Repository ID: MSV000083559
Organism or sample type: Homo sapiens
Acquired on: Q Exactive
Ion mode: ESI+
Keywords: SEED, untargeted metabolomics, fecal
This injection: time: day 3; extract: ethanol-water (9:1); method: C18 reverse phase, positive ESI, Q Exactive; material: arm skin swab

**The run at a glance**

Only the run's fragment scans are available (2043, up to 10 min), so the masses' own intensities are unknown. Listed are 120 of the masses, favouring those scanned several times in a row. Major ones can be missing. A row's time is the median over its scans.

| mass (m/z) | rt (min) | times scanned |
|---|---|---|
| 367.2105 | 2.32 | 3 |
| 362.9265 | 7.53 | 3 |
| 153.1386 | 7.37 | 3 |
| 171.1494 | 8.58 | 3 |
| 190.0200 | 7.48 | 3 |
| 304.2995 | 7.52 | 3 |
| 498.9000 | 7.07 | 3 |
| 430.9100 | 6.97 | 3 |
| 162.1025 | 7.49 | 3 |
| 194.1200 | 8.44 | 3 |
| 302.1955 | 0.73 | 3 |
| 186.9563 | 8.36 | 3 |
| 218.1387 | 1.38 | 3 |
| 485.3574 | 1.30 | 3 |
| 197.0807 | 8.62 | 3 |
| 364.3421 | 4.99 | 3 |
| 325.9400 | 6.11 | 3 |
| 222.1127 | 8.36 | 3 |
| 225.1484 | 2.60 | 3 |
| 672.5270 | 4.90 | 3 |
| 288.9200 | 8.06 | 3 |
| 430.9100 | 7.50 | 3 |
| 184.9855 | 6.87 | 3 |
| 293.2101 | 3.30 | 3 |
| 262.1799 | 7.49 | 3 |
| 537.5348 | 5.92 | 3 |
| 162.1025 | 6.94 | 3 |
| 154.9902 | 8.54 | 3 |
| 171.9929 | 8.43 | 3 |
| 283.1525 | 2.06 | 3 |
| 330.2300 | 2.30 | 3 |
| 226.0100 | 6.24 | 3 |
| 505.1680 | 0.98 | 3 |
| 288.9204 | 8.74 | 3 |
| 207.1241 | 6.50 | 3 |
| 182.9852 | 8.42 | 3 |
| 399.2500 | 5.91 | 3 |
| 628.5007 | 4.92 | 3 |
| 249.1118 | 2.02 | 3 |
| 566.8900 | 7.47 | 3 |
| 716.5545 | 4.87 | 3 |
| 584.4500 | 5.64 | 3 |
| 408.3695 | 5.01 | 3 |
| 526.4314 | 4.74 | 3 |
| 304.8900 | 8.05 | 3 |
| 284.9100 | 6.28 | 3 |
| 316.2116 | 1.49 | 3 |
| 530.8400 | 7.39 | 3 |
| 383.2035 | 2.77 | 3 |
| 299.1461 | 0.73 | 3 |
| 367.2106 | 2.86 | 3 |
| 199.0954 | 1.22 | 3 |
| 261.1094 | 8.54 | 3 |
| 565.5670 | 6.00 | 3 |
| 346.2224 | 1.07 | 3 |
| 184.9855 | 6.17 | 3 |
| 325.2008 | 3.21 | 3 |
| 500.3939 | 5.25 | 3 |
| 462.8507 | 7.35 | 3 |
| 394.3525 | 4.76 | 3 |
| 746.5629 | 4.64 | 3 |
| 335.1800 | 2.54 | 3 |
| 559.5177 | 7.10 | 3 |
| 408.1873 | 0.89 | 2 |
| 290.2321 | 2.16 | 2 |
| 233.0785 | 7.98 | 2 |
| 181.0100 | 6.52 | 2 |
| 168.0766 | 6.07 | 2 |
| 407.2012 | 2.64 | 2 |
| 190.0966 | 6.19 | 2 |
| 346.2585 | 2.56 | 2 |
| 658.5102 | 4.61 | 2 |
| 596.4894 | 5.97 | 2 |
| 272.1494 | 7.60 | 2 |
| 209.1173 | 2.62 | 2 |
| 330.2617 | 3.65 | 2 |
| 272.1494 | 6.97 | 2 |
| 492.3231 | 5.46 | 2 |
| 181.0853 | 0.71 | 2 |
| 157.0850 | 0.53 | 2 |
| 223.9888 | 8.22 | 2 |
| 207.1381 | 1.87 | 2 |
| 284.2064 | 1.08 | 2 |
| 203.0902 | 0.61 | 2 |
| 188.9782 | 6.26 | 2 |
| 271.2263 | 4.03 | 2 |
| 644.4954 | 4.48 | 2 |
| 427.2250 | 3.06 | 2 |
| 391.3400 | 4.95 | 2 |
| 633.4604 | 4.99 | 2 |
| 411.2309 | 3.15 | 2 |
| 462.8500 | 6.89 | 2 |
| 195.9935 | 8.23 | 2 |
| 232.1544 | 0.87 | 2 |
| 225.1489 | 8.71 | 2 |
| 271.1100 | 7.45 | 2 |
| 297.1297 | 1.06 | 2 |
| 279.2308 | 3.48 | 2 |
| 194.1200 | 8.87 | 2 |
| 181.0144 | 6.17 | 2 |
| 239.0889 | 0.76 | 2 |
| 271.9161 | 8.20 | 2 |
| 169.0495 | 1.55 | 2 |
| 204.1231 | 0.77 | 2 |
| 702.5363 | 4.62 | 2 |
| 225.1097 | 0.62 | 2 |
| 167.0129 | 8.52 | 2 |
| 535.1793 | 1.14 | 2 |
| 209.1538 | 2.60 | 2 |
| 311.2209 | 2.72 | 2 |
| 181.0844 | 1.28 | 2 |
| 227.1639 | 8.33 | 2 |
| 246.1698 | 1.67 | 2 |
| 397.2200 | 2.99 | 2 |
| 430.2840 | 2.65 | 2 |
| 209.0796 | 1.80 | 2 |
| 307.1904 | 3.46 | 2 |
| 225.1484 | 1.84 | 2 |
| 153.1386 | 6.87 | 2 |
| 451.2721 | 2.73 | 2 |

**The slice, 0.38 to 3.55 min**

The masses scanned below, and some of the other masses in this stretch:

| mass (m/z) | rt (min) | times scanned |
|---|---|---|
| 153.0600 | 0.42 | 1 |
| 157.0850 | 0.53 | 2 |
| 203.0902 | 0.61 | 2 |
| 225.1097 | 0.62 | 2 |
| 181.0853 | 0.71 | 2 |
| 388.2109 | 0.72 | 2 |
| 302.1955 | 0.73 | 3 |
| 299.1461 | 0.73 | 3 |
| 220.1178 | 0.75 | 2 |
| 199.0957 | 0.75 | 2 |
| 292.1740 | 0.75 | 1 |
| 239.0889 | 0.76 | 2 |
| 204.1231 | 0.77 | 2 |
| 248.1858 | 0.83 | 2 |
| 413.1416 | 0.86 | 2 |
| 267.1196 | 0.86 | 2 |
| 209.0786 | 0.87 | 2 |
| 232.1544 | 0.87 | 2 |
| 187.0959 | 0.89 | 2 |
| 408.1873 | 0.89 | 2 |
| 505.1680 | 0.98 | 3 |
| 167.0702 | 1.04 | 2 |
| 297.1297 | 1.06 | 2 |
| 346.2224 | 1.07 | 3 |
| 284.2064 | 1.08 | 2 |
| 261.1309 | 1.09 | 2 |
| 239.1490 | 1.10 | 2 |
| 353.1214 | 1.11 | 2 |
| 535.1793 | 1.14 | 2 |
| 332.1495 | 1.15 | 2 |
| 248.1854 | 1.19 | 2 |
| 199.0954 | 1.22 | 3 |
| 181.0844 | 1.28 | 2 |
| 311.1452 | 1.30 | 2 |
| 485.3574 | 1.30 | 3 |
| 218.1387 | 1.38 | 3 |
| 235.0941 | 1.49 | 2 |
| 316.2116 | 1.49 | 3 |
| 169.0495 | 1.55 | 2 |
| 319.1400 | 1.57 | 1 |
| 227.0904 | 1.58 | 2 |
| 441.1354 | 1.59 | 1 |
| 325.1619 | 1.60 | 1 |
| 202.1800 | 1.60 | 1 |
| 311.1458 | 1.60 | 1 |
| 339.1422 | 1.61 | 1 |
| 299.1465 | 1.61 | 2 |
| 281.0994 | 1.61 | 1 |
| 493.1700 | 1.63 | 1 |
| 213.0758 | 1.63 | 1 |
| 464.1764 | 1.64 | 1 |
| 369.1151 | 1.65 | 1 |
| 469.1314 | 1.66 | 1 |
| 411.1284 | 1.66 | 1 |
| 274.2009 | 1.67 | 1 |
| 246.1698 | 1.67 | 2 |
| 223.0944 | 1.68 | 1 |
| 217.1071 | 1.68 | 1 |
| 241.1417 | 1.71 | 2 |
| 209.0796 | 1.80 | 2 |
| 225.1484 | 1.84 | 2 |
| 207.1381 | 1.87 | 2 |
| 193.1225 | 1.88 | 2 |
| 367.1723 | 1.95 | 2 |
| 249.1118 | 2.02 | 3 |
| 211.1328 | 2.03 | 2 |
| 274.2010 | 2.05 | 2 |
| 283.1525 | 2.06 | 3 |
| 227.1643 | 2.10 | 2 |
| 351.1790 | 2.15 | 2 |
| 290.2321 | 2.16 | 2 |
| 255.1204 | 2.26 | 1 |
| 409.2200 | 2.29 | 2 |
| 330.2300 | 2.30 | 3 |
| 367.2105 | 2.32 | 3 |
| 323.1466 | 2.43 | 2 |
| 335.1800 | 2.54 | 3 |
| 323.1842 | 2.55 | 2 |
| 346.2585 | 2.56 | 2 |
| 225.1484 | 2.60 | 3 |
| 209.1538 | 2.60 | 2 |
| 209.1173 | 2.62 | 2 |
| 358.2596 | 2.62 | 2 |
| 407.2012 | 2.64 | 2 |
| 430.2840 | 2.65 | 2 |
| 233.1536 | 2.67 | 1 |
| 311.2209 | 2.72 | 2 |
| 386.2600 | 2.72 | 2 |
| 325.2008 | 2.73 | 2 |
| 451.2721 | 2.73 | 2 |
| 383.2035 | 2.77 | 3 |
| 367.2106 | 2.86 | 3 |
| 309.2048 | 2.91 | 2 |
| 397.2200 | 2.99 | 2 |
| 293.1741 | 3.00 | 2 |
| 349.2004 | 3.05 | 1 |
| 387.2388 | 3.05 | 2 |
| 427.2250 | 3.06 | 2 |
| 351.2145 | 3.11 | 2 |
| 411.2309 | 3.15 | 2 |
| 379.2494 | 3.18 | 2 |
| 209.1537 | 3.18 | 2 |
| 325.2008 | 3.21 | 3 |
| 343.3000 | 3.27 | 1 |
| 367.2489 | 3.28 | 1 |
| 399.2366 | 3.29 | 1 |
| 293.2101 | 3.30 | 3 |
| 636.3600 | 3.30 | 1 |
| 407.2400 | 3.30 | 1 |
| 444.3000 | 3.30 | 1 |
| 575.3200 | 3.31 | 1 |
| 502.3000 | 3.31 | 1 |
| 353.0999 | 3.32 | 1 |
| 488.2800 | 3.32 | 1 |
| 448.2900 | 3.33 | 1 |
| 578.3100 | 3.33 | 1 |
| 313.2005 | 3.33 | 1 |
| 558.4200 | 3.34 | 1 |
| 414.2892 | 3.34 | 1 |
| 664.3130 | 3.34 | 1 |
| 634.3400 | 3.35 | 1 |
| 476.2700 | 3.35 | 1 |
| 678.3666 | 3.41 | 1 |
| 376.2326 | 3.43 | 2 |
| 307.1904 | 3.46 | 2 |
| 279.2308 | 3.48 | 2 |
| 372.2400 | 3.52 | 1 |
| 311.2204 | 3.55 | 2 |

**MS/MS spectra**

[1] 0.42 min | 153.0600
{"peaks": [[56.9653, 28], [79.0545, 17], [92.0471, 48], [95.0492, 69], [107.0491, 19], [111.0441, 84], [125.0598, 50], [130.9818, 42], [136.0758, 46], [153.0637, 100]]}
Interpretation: Best ion formula, uncertain: C5H6N5O+. The selected precursor is its M+1 isotope peak.

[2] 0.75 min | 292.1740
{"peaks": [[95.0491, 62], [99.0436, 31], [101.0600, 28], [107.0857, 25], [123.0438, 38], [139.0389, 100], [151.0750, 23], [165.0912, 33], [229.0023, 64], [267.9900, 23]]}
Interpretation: Best ion formula, uncertain: C13H26NO6+. A better scan would help confirm this. (p = 0.56).
Possible structures for C13H25NO6 [M+H]+ (probability):
- 18% CCCCCCC(=O)NC(C=O)C(O)C(O)C(O)CO
- 82% something else

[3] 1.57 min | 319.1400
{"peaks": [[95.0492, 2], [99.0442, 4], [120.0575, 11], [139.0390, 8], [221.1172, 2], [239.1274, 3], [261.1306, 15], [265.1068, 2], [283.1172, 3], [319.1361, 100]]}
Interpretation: No confident match or formula.

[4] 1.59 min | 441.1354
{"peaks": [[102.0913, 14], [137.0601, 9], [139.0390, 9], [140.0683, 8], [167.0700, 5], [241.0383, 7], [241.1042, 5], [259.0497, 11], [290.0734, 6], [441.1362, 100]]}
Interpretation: Best ion formula, uncertain: C18H26NaO11+. This ion alone may not settle the call.

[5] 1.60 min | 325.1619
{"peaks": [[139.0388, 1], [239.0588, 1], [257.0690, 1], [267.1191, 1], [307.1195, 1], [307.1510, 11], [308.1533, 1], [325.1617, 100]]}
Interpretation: Losses from the precursor: H2O to 307.1510. Fragment formulas: 307.1510 C15H24NaO5+, 267.1191 C12H20NaO5+, 139.0388 C7H7O3+. Ion C15H26NaO6+, likely [M+Na]+ of C15H26O6; structure open. (p = 0.84)

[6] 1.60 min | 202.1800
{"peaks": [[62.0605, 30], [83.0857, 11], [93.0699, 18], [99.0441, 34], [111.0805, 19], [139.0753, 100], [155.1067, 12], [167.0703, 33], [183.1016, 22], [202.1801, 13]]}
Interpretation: Assigned ions: 111.0805 C7H11O+, 99.0441 C5H7O2+, 93.0699 C7H9+, 83.0857 C6H11+. Best ion formula, uncertain: C11H24NO2+. Much of the strong signal is not assigned to this ion.

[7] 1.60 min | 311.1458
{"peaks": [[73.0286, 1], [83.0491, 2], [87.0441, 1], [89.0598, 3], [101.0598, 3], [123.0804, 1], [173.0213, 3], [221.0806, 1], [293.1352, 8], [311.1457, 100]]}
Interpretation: Losses from the precursor: H2O to 293.1352. Fragments with one fitting formula: 89.0598 C4H9O2+, 87.0441 C4H7O2+, 73.0286 C3H5O2+.

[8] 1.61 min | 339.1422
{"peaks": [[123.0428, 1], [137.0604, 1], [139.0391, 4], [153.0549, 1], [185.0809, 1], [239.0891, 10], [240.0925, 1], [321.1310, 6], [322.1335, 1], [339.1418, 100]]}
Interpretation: Losses from the precursor: H2O to 321.1310. Assigned product ions: 321.1310 C15H22NaO6+, 239.0891 C10H16NaO5+. Best ion formula, uncertain: C15H24NaO7+. (p = 0.59)

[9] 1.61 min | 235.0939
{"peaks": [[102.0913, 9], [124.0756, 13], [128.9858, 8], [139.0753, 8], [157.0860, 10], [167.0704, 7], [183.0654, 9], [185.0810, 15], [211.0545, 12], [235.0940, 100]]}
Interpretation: Assigned ions: 185.0810 C9H13O4+, 183.0654 C9H11O4+, 167.0704 C9H11O3+, 157.0860 C8H13O3+, 139.0753 C8H11O2+. Best ion formula, uncertain: C11H16NaO4+.

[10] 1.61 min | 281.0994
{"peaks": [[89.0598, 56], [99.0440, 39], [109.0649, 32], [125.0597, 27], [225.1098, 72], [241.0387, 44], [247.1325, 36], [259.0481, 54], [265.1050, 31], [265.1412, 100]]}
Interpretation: Best ion formula, uncertain: C12H18NaO6+. This ion alone may not settle the call. (p = 0.69)

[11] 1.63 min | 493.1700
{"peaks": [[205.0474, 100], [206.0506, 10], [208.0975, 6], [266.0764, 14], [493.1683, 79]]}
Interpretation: Ion C22H30NaO11+, likely [M+Na]+ of C22H30O11; structure open. A better scan would help confirm this. (p = 0.86).
Possible structures for C22H30O11 [M+Na]+ (probability):
- 15% COc1cc(C(O)C(CO)Oc2c(OC)cc(C(O)C(O)CO)cc2OC)cc(OC)c1O (in silico)
- 85% something else

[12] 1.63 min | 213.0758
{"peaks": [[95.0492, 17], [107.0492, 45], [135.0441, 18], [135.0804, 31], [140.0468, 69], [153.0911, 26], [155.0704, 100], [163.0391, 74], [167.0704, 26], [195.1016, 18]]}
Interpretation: Losses from the precursor: CH2O2 to 167.0704. Fragments: 163.0391 C9H7O3+, 155.0704 C8H11O3+, 107.0492 C7H7O+. Tentatively Danielone, COc1cc(C(=O)CO)cc(OC)c1O (C10H12O5, [M+H]+). (p = 0.65).
Possible structures for C10H12O5 [M+H]+ (probability):
- 65% Danielone, COc1cc(C(=O)CO)cc(OC)c1O
- 35% something else

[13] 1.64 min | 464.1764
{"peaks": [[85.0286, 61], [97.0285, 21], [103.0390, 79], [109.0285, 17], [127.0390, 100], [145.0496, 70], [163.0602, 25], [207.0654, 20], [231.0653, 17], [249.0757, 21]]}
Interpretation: Fragments: 145.0496 C6H9O4+, 127.0390 C6H7O3+, 103.0390 C4H7O3+, 85.0286 C4H5O2+. [M+NH4]+ of C19H26O12; a weak lead is COc1cc(OC2OC(COC(=O)CC(C)(O)CC(=O)O)C(O)C(O)C2O)ccc1O or something close to it. (p = 0.51).
Possible structures for C19H26O12 [M+NH4]+ (probability):
- 28% COc1cc(OC2OC(COC(=O)CC(C)(O)CC(=O)O)C(O)C(O)C2O)ccc1O
- 72% something else

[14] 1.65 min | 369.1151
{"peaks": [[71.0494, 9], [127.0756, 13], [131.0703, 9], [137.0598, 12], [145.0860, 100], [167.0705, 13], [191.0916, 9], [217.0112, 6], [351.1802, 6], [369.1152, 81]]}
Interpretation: Ion C15H22NaO9+, likely [M+Na]+ of C15H22O9; structure open. A better scan would help confirm this. (p = 0.72)

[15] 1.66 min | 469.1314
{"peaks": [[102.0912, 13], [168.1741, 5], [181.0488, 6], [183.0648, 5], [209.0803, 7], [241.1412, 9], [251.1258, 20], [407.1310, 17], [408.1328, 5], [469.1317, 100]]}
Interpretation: Appears at about the same time as scan 13, and the two masses fit one molecule, C19H26O12, as [M+NH4]+ there and [M+Na]+ here. The ion is then C19H26NaO12+.
Possible structures for C19H26O12 [M+Na]+ (probability):
- 28% COc1cc(OC2OC(COC(=O)CC(C)(O)CC(=O)O)C(O)C(O)C2O)ccc1O
- 72% something else

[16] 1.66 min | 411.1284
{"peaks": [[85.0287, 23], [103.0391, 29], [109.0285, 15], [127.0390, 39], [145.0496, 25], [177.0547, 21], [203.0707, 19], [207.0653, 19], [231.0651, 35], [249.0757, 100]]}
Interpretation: Appears at about the same time as scan 13, and the two masses fit one molecule, C19H26O12, as [M+NH4]+ there and [M+H-2H2O]+ here. So this ion is probably C19H23O10+.

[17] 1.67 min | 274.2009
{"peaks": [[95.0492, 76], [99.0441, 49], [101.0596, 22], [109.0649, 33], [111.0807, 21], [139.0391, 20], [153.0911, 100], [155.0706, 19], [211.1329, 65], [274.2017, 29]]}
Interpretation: Fragments: 211.1329 C12H19O3+, 111.0807 C7H11O+, 109.0649 C7H9O+, 101.0596 C5H9O2+, 99.0441 C5H7O2+, 95.0492 C6H7O+. Best ion formula, uncertain: C14H28NO4+. (p = 0.69)

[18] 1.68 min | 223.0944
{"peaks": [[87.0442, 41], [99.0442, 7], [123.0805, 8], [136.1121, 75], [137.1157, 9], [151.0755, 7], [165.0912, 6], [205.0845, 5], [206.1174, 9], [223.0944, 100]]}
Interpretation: Composition C10H16NaO4+; not identified further. A better scan would help confirm this.

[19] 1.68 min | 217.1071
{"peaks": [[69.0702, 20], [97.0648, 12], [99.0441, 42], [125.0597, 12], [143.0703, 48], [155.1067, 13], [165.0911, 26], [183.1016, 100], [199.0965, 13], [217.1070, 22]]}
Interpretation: Losses from the precursor: H2O to 199.0965. Assigned product ions: 155.1067 C9H15O2+, 143.0703 C7H11O3+, 99.0441 C5H7O2+, 69.0702 C5H9+. Ion C10H17O5+, likely [M+H]+ of C10H16O5; structure open. (p = 0.81)

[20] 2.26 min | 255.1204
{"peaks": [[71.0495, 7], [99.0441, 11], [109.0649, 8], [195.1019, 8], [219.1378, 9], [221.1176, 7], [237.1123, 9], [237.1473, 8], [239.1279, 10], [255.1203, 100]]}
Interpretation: Ion C11H20NaO5+, likely [M+Na]+ of C11H20O5; structure open. This ion alone may not settle the call. (p = 0.91)

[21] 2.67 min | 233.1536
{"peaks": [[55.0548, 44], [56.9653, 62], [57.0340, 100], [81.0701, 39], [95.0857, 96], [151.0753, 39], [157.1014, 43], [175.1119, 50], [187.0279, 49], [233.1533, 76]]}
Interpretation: Fragments: 175.1119 C12H15O+, 95.0857 C7H11+, 57.0340 C3H5O+, 55.0548 C4H7+. Composition C15H21O2+; not identified further. (p = 1.00)

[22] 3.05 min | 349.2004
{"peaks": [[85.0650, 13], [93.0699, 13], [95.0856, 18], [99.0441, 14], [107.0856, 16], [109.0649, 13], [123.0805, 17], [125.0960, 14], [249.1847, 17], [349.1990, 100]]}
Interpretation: Best ion formula, uncertain: C20H29O5+. (p = 0.86)

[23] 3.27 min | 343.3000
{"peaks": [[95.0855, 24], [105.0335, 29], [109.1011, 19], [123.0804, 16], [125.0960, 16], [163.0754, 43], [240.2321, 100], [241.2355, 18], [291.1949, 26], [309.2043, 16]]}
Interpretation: Fragments with one fitting formula: 109.1011 C8H13+, 95.0855 C7H11+.

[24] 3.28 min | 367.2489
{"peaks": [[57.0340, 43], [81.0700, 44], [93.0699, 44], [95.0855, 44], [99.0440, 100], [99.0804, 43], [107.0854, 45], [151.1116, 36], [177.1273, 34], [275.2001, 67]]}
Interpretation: Composition C21H35O5+; not identified further. A better scan would help confirm this. (p = 0.95)

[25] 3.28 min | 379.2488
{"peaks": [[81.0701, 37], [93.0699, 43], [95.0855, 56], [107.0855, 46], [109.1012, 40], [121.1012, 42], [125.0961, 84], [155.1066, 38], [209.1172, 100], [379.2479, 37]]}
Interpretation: Assigned product ions: 209.1172 C12H17O3+, 107.0855 C8H11+, 95.0855 C7H11+. Ion C22H35O5+, likely [M+H]+ of C22H34O5; structure open. (p = 0.83)

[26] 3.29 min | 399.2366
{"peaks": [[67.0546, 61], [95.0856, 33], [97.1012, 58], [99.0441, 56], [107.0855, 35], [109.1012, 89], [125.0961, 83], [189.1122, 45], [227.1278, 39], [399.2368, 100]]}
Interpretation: Best ion formula, uncertain: C21H35O7+. A better scan would help confirm this. (p = 0.77)

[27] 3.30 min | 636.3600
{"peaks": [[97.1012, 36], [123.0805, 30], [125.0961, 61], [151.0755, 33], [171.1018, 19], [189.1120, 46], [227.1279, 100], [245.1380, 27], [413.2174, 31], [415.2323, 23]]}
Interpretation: Assigned product ions: 413.2174 C21H33O8+, 245.1380 C12H21O5+, 227.1279 C12H19O4+, 189.1120 C9H17O4+, 151.0755 C9H11O2+, 97.1012 C7H13+. Best ion formula, uncertain: C30H54NO13+.

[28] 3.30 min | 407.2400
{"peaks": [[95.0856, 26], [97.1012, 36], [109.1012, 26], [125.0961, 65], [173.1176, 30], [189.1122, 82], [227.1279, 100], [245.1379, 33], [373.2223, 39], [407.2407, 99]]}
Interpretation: Fragments with one fitting formula: 109.1012 C8H13+, 97.1012 C7H13+, 95.0856 C7H11+. Formula candidates: C23H35O6+, score 0.24.

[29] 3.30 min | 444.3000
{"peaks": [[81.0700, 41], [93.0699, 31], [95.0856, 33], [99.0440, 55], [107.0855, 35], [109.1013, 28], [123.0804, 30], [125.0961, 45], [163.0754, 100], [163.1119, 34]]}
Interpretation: Fragments with one fitting formula: 109.1013 C8H13+, 107.0855 C8H11+, 95.0856 C7H11+, 93.0699 C7H9+, 81.0700 C6H9+.

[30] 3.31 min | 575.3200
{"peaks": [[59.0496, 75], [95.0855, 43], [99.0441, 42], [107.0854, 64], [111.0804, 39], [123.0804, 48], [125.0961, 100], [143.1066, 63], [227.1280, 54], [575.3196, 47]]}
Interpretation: Fragments with one fitting formula: 107.0854 C8H11+, 95.0855 C7H11+, 59.0496 C3H7O+. Formula candidates: C32H47O9+, score 0.21.

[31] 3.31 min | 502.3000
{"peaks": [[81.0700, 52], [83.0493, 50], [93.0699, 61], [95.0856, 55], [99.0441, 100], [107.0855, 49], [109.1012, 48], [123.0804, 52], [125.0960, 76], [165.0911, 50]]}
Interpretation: Fragments with one fitting formula: 109.1012 C8H13+, 107.0855 C8H11+, 95.0856 C7H11+, 93.0699 C7H9+, 81.0700 C6H9+. Formula candidates: C25H44NO9+, score 0.37.

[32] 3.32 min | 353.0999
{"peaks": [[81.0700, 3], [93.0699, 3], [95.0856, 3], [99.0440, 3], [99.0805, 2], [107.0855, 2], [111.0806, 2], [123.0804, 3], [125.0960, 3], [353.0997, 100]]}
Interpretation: Ion C18H18NaO6+, likely [M+Na]+ of C18H18O6; structure open. A better scan would help confirm this. (p = 0.72)

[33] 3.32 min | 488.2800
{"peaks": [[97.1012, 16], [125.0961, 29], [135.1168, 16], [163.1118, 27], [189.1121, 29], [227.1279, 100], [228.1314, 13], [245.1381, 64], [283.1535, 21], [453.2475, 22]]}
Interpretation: Fragments with one fitting formula: 135.1168 C10H15+, 97.1012 C7H13+.

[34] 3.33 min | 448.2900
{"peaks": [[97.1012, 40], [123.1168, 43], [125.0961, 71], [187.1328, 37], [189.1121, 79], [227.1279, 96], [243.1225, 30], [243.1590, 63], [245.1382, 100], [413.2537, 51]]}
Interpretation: Losses from the precursor: H2O + NH3 to 413.2537. Assigned product ions: 245.1382 C12H21O5+, 243.1590 C13H23O4+, 227.1279 C12H19O4+, 189.1121 C9H17O4+. Best ion formula, uncertain: C22H42NO8+.

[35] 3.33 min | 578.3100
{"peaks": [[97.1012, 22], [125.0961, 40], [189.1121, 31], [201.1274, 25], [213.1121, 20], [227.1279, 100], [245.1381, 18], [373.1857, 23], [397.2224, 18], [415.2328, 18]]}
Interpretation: Fragments with one fitting formula: 97.1012 C7H13+. Formula candidates: C27H49NO10P+, score 0.25.

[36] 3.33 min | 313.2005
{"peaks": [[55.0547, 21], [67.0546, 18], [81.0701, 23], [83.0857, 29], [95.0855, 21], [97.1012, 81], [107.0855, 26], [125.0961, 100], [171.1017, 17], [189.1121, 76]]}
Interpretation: Peaks explained: 189.1121 C9H17O4+, 107.0855 C8H11+, 97.1012 C7H13+, 83.0857 C6H11+, 81.0701 C6H9+, 55.0547 C4H7+. Best ion formula, uncertain: C17H29O5+. (p = 0.88)

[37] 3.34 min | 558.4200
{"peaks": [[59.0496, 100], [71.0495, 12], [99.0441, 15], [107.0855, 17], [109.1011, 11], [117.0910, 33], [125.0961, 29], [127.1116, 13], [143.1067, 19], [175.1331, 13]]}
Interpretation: Fragments: 117.0910 C6H13O2+, 59.0496 C3H7O+. [M+NH4]+ of C27H56O10, probably PPG (9), CC(O)COC(C)COC(C)COC(C)COC(C)COC(C)COC(C)COC(C)COC(C)CO. (p = 0.89). Likely class: Organooxygen compounds.
Possible structures for C27H56O10 [M+NH4]+ (probability):
- 89% PPG (9), CC(O)COC(C)COC(C)COC(C)COC(C)COC(C)COC(C)COC(C)COC(C)CO
- 11% something else

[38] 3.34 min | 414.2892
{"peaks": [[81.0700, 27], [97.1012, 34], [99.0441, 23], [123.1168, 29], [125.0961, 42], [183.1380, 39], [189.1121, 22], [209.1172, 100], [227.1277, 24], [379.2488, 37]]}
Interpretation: Fragments with one fitting formula: 123.1168 C9H15+, 97.1012 C7H13+, 81.0700 C6H9+.

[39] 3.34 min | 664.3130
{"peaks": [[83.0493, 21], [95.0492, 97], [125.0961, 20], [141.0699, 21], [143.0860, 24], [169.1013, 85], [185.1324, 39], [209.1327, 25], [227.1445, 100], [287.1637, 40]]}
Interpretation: Ion C30H50NO15+, likely [M+NH4]+ of C30H46O15; structure open. A better scan would help confirm this. (p = 0.72)

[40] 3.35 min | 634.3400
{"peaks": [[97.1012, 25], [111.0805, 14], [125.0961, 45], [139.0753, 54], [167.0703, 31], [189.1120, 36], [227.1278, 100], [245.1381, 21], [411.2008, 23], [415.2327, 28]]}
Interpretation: Fragment formulas: 227.1278 C12H19O4+, 139.0753 C8H11O2+. Best ion formula, uncertain: C30H52NO13+. (p = 0.69)

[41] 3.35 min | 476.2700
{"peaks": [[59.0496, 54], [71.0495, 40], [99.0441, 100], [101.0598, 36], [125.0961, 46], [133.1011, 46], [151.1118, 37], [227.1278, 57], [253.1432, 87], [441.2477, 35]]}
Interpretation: Fragments with one fitting formula: 133.1011 C10H13+, 71.0495 C4H7O+, 59.0496 C3H7O+.

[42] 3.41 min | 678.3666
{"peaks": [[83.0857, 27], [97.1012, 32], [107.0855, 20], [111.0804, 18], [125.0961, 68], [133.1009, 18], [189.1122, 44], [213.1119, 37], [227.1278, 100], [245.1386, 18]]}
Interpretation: Fragments with one fitting formula: 133.1009 C10H13+, 107.0855 C8H11+, 97.1012 C7H13+, 83.0857 C6H11+. Formula candidates: C32H56NO14+, score 0.18.

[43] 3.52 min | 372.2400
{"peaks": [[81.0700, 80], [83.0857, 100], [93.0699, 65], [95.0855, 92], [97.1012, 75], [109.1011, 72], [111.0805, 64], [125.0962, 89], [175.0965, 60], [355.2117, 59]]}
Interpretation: Best ion formula, uncertain: C19H34NO6+. A better scan would help confirm this. (p = 0.66)

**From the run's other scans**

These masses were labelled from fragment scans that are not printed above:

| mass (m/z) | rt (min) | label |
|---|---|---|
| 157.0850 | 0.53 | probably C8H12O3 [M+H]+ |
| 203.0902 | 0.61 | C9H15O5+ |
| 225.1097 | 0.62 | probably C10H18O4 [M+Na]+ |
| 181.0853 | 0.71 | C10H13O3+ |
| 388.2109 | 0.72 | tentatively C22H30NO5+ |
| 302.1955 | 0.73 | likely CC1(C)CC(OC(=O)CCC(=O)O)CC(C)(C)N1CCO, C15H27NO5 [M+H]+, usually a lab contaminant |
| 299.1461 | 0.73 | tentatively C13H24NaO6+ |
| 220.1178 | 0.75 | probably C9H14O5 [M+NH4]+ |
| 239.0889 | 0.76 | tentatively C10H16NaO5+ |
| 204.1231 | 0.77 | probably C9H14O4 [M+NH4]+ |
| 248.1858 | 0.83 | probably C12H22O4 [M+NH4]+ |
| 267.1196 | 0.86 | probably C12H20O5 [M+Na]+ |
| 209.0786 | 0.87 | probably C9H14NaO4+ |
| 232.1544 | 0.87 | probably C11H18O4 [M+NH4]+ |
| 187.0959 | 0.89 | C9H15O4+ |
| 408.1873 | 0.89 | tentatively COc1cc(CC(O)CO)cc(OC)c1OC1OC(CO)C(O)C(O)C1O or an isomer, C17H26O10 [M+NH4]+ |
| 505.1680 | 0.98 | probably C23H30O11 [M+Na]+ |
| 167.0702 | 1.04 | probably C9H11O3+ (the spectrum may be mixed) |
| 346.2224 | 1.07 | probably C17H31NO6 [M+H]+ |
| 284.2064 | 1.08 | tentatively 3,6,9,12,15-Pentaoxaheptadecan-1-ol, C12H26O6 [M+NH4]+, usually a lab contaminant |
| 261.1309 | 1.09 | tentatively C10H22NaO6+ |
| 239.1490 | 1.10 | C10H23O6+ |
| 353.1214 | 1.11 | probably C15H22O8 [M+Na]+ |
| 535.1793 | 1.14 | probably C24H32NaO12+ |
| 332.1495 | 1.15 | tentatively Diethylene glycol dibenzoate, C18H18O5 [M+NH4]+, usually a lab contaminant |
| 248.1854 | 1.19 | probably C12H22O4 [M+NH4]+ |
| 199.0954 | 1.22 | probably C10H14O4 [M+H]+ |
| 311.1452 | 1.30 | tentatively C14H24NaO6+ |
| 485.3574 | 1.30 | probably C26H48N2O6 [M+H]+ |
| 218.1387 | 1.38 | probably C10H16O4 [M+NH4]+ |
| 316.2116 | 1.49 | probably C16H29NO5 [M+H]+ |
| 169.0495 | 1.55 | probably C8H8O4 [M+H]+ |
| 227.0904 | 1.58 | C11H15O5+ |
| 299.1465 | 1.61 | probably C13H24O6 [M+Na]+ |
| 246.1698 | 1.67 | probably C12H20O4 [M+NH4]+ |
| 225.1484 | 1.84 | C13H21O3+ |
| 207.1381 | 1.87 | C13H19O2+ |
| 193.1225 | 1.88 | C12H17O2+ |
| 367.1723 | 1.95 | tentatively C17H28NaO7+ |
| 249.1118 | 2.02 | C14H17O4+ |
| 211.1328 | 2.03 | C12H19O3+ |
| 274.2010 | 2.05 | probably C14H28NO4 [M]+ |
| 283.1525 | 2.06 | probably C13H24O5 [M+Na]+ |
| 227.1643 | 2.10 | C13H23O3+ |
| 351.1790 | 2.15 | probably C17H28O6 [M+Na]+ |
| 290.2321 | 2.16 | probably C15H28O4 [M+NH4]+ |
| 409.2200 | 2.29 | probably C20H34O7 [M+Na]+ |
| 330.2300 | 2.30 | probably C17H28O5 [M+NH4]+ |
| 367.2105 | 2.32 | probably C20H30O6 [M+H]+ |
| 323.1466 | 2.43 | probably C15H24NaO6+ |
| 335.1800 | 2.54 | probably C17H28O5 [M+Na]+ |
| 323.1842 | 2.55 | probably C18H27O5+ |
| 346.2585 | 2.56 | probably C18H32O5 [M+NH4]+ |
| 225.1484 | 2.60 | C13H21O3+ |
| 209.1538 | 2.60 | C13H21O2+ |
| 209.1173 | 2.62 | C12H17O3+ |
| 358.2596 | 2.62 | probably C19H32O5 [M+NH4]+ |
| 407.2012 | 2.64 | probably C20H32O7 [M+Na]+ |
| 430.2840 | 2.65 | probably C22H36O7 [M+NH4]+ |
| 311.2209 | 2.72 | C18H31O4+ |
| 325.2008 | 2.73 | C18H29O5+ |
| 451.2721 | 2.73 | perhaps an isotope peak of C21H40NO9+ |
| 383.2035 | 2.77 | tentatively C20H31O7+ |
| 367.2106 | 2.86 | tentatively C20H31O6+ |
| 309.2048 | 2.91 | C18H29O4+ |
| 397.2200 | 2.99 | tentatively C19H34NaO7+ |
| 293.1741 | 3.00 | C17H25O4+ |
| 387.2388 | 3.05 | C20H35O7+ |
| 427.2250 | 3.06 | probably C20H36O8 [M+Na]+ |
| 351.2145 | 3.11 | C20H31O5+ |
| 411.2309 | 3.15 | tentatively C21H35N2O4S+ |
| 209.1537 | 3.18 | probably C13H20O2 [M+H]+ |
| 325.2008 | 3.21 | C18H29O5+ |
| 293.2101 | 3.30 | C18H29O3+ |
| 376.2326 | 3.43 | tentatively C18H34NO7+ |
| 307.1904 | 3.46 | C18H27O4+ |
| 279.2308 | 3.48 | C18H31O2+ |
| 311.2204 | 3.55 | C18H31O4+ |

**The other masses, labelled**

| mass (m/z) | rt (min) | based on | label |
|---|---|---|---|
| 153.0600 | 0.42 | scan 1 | perhaps an isotope peak of C5H6N5O+ |
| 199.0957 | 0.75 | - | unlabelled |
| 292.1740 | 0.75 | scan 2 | tentatively C13H26NO6+ |
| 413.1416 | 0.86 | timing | probably [M+Na]+ of the molecule that gives 408.1873 (tentatively COc1cc(CC(O)CO)cc(OC)c1OC1OC(CO)C(O)C(O)C1O or an isomer) |
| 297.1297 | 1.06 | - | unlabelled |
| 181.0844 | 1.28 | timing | probably [M+H-H2O]+ of the molecule that gives 199.0954 (C10H14O4) |
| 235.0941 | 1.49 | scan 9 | tentatively C11H16NaO4+ |
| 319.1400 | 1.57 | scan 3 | unlabelled |
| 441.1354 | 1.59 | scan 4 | tentatively C18H26NaO11+ |
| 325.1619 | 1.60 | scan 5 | probably C15H26O6 [M+Na]+ |
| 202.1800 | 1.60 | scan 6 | tentatively C11H24NO2+ (the spectrum may be mixed) |
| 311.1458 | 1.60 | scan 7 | unlabelled |
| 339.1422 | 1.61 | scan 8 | tentatively C15H24NaO7+ |
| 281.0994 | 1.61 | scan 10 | tentatively C12H18NaO6+ |
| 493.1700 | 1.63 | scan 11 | probably C22H30O11 [M+Na]+ |
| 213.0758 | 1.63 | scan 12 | tentatively Danielone, C10H12O5 [M+H]+ |
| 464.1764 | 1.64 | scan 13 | tentatively COc1cc(OC2OC(COC(=O)CC(C)(O)CC(=O)O)C(O)C(O)C2O)ccc1O or an isomer, C19H26O12 [M+NH4]+ |
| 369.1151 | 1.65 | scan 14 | probably C15H22O9 [M+Na]+ |
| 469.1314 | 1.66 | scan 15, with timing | probably [M+Na]+ of the molecule that gives 464.1764 (C19H26O12) |
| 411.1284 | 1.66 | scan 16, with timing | probably [M+H-2H2O]+ of the molecule that gives 464.1764 (C19H26O12) |
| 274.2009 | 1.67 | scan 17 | tentatively C14H28NO4+ |
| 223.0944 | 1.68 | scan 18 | probably C10H16NaO4+ |
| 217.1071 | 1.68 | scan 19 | probably C10H16O5 [M+H]+ |
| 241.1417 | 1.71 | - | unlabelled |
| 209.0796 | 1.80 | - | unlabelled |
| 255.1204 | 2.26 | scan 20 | probably C11H20O5 [M+Na]+ |
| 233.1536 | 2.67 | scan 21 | C15H21O2+ |
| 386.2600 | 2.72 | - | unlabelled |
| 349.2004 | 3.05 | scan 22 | tentatively C20H29O5+ |
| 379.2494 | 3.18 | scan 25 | probably C22H34O5 [M+H]+ |
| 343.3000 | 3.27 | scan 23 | unlabelled |
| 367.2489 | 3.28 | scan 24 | probably C21H35O5+ |
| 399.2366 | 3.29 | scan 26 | tentatively C21H35O7+ |
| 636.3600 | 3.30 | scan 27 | tentatively C30H54NO13+ |
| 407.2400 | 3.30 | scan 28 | unlabelled |
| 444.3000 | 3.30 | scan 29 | unlabelled |
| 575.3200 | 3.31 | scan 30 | unlabelled |
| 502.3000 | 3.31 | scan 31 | unlabelled |
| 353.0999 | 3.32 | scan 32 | probably C18H18O6 [M+Na]+ |
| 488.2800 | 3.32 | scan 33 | unlabelled |
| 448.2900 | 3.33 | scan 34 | tentatively C22H42NO8+ |
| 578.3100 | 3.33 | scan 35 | unlabelled |
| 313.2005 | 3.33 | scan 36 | tentatively C17H29O5+ |
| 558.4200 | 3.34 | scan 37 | likely PPG (9), C27H56O10 [M+NH4]+, usually a lab contaminant |
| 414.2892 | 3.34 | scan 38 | unlabelled |
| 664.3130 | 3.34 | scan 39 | probably C30H46O15 [M+NH4]+ |
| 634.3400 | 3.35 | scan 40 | tentatively C30H52NO13+ |
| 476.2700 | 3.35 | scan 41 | unlabelled |
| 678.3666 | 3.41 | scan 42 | unlabelled |
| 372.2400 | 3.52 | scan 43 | tentatively C19H34NO6+ |

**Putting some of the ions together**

- At 0.89 min, 2 masses probably come from one molecule, tentatively COc1cc(CC(O)CO)cc(OC)c1OC1OC(CO)C(O)C(O)C1O or an isomer (C17H26O10): 408.1873 [M+NH4]+ and 413.1416 [M+Na]+.
- At 1.22 min, 2 masses probably come from one molecule, C10H14O4: 199.0954 [M+H]+ and 181.0844 [M+H-H2O]+.
- At 1.64 min, 3 masses probably come from one molecule, tentatively COc1cc(OC2OC(COC(=O)CC(C)(O)CC(=O)O)C(O)C(O)C2O)ccc1O or an isomer (C19H26O12): 464.1764 [M+NH4]+, 469.1314 [M+Na]+ and 411.1284 [M+H-2H2O]+.